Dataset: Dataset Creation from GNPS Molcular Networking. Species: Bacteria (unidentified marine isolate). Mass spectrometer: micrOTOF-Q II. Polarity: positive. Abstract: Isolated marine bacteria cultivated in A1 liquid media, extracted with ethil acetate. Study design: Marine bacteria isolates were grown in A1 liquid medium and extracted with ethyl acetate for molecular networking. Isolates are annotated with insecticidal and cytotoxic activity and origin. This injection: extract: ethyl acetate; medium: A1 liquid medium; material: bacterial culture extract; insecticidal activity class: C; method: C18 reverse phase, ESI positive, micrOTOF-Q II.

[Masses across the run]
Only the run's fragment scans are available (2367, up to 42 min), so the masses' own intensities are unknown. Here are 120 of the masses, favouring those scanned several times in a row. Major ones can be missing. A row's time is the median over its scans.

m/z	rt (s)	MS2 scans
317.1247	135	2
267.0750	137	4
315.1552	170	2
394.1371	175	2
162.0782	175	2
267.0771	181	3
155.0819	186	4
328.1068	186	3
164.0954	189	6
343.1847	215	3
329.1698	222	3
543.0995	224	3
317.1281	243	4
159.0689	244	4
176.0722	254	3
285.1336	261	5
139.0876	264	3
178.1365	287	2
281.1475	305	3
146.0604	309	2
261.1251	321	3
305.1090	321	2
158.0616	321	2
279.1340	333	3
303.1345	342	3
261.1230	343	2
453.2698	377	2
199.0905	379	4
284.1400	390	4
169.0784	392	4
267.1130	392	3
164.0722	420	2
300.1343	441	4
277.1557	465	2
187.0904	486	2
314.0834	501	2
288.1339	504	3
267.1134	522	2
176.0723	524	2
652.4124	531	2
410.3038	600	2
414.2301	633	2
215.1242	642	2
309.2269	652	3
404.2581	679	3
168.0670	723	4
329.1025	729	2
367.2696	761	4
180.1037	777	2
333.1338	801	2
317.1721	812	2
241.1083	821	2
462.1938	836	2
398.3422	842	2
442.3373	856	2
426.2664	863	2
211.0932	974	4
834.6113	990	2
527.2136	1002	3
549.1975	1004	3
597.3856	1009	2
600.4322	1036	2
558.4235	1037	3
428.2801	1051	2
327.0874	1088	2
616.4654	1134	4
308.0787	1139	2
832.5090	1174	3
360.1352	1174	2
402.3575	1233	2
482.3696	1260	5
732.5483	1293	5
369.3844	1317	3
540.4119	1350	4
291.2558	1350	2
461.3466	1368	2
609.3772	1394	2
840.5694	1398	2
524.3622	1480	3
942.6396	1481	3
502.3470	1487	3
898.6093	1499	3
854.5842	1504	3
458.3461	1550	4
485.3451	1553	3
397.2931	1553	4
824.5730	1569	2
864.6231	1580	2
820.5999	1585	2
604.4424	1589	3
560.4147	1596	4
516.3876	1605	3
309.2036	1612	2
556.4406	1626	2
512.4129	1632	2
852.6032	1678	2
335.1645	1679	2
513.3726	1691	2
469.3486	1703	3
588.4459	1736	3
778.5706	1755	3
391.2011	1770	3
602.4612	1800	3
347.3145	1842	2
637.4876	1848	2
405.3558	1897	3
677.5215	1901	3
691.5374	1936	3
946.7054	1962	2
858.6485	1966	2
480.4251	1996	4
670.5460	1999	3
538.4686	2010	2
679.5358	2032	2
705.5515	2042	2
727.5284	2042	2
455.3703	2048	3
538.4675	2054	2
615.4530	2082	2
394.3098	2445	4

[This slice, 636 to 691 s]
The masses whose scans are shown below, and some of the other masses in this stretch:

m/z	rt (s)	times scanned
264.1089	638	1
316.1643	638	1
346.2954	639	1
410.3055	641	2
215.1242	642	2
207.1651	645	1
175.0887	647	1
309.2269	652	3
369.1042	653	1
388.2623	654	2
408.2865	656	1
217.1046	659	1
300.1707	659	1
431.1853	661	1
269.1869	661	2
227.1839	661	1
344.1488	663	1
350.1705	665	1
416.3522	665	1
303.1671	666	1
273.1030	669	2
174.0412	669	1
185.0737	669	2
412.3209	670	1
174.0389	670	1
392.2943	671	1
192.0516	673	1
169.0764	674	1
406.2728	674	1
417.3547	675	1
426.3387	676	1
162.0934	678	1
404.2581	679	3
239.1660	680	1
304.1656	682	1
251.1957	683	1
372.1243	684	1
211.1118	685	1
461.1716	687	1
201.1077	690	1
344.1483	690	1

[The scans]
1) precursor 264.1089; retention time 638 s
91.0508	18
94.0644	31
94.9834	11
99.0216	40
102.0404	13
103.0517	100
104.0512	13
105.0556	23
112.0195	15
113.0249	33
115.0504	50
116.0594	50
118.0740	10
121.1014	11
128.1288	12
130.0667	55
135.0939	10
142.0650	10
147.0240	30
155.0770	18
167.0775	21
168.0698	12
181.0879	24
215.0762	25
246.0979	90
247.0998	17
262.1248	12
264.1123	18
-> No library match. Formula: undetermined. Precursor loses H2O to 246.0979. Small ions: 121.1014 C9H13+.

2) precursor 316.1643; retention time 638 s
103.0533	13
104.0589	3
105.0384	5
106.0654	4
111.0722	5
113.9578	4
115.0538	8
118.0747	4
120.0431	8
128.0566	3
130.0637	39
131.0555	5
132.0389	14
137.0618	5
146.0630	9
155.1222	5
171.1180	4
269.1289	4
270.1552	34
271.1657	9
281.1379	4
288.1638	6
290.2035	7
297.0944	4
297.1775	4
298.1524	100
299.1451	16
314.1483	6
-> C17H22N3O3+; most likely C17H21N3O3 as [M+H]+. No structure assigned. Confidence 0.85.
Ranked candidates for C17H21N3O3 [M+H]+:
CC(C)CC1NC(=O)C2CC3(O)c4ccccc4NC3N2C1=O: 0.15
something else: 0.85

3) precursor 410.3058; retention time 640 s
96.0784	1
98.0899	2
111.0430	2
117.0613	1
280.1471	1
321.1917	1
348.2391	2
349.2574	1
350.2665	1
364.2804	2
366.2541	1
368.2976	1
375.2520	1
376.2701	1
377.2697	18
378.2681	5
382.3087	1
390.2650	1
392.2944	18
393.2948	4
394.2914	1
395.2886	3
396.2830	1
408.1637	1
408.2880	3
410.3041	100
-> C27H40NO2+; most likely C27H39NO2 as [M+H]+. No structure assigned. Confidence 0.72.
Ranked candidates for C27H39NO2 [M+H]+:
Veratramine, Cc1c(C(C)C2NCC(C)CC2O)ccc2c1CC1C2CC=C2CC(O)CCC21C: 0.22
something else: 0.78

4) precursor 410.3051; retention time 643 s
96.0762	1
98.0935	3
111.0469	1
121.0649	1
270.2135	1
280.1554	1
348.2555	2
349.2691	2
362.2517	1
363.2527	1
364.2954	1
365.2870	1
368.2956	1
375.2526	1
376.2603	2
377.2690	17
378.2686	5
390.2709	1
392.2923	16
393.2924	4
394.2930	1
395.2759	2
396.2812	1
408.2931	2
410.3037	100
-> C27H40NO2+; most likely C27H39NO2 as [M+H]+. No structure assigned. Confidence 0.72.
Ranked candidates for C27H39NO2 [M+H]+:
Veratramine, Cc1c(C(C)C2NCC(C)CC2O)ccc2c1CC1C2CC=C2CC(O)CCC21C: 0.22
something else: 0.78

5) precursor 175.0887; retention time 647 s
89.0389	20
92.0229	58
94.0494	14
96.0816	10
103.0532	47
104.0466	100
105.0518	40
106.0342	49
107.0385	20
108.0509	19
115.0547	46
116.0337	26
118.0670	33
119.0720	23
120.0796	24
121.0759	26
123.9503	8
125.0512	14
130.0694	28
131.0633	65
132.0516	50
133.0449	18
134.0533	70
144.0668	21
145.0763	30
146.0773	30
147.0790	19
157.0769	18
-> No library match. Formula: undetermined. Precursor loses H2O to 157.0769, CH2O to 145.0763. Small ions: 96.0816 C6H10N+.

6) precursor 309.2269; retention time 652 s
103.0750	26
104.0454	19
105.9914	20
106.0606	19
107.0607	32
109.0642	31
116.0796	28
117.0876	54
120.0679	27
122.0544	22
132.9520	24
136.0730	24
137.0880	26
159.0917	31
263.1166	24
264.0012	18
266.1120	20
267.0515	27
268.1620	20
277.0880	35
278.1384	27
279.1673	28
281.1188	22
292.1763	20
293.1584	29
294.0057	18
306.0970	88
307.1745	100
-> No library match. Formula: undetermined. Small ions: 116.0796 C4H10N3O+.

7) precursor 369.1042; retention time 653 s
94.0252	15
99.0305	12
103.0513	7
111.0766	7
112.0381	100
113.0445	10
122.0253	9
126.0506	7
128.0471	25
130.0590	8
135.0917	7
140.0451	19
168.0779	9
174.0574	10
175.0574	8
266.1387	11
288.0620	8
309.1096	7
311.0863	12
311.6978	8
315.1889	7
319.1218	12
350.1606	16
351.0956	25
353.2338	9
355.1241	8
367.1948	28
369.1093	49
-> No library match. Ranked ion formulas (unconfirmed): C15H21N4O3S2+, score 0.14.

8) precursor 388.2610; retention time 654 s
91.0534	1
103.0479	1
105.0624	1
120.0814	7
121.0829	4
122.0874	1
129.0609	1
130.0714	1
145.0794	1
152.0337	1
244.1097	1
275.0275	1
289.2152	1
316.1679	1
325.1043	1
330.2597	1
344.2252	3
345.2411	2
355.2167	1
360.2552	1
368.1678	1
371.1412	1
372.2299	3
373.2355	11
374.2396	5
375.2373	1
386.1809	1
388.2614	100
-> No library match. Ranked ion formulas (unconfirmed): C22H34N3O3+, score 0.08.

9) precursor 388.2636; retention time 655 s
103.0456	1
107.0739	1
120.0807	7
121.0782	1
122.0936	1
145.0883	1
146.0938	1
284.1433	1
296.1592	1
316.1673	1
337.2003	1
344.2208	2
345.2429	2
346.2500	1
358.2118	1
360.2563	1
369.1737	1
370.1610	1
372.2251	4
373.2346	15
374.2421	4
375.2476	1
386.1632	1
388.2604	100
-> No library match. Ranked ion formulas (unconfirmed): C19H38N3O3S+, score 0.09.

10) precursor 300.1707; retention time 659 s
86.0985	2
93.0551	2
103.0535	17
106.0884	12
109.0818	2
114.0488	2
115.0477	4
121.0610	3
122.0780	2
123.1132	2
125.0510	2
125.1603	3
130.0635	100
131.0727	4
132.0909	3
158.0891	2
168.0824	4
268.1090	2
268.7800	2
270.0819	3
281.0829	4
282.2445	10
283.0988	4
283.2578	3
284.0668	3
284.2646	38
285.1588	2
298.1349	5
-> Tentative composition C17H22N3O2+. Confidence 0.59.

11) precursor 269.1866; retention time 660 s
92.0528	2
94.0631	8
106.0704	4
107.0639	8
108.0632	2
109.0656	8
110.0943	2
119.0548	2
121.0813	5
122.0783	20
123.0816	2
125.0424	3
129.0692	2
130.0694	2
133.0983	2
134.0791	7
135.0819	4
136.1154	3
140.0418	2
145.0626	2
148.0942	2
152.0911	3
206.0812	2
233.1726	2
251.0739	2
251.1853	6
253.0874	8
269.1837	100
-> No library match. Formula: undetermined. Small ions: 134.0791 C5H12NO3+, 108.0632 C3H10NO3+.

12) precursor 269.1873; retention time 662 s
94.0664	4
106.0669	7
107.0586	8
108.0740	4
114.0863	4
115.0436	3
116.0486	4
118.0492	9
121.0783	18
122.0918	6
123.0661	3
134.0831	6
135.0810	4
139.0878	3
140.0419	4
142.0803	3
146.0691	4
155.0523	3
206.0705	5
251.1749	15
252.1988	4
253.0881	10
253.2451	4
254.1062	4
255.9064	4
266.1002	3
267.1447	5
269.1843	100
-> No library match. Formula: undetermined. Precursor loses H2O to 251.1749. Small ions: 139.0878 C7H11N2O+, 94.0664 C6H8N+.

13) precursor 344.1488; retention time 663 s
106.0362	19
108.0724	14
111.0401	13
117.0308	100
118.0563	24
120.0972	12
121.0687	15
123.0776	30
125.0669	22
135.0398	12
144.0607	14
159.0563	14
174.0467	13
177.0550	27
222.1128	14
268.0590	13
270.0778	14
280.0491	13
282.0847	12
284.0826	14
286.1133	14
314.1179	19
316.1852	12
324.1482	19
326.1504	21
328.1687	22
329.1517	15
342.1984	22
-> Tentative composition C19H22NO5+. Much of the strong signal is not assigned to this ion.

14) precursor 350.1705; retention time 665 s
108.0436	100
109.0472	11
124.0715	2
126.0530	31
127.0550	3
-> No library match. Ranked ion formulas (unconfirmed): C17H24N3O5+, score 0.30.

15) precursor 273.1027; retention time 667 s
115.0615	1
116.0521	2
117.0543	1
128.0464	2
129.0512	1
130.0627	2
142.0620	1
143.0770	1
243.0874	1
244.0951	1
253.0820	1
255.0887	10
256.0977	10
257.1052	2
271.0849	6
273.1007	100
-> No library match. Ranked ion formulas (unconfirmed): C10H17N4O3S+, score 0.15. Precursor loses H2O to 255.0887.

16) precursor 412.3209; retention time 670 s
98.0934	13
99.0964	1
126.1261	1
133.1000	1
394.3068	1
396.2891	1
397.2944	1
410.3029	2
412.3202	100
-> The ion is C27H42NO2+.

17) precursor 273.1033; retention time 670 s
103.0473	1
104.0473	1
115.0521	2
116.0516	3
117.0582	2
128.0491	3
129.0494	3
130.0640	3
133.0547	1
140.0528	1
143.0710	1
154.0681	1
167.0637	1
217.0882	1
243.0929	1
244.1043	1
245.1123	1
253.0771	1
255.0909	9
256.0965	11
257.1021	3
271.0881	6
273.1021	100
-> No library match. Formula: undetermined. Precursor loses H2O to 255.0909, CH2O to 243.0929.

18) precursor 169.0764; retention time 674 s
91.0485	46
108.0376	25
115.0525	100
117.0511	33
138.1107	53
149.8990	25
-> [M+H]+ of C11H8N2; best candidate, uncertain: Norharman, c1ccc2c(c1)[nH]c1cnccc12. Much of the strong signal is not assigned to this ion.

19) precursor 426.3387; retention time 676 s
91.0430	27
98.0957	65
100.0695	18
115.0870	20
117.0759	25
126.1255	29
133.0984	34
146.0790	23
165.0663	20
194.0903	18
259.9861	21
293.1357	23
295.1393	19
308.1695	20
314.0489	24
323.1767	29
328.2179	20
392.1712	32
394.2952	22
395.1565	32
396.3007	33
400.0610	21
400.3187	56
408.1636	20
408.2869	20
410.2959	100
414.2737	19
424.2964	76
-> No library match. Formula: undetermined. Small ions: 146.0790 C6H12NO3+, 126.1255 C8H16N+, 115.0870 C5H11N2O+, 98.0957 C6H12N+.

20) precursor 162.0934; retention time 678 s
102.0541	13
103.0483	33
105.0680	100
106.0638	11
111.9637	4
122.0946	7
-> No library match. Formula: undetermined.

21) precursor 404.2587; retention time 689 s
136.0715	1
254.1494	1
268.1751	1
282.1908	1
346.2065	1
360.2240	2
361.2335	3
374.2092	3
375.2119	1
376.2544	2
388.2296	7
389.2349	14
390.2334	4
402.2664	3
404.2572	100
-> Tentative composition C27H34NO2+. This ion alone may not settle the call. Confidence 0.53.

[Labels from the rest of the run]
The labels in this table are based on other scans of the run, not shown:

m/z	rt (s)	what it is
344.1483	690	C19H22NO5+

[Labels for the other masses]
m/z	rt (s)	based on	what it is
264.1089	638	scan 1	unassigned
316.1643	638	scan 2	probably C17H21N3O3 [M+H]+
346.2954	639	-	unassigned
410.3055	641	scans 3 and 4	probably C27H39NO2 [M+H]+
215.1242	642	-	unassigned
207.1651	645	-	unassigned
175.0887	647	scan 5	unassigned
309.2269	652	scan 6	unassigned
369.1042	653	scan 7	unassigned
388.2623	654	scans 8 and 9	unassigned
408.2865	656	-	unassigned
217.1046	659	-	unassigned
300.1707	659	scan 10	tentatively C17H22N3O2+
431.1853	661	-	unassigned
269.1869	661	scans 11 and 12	unassigned
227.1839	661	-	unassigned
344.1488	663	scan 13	tentatively C19H22NO5+ (the spectrum may be mixed)
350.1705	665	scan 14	unassigned
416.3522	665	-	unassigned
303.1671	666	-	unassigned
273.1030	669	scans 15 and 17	unassigned
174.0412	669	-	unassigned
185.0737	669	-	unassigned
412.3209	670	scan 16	probably C27H42NO2+
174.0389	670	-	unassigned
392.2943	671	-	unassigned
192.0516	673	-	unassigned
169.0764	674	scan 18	tentatively Norharman, C11H8N2 [M+H]+ (the spectrum may be mixed)
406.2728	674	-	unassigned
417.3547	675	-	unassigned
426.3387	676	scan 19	unassigned
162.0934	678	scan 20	unassigned
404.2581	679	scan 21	tentatively C27H34NO2+
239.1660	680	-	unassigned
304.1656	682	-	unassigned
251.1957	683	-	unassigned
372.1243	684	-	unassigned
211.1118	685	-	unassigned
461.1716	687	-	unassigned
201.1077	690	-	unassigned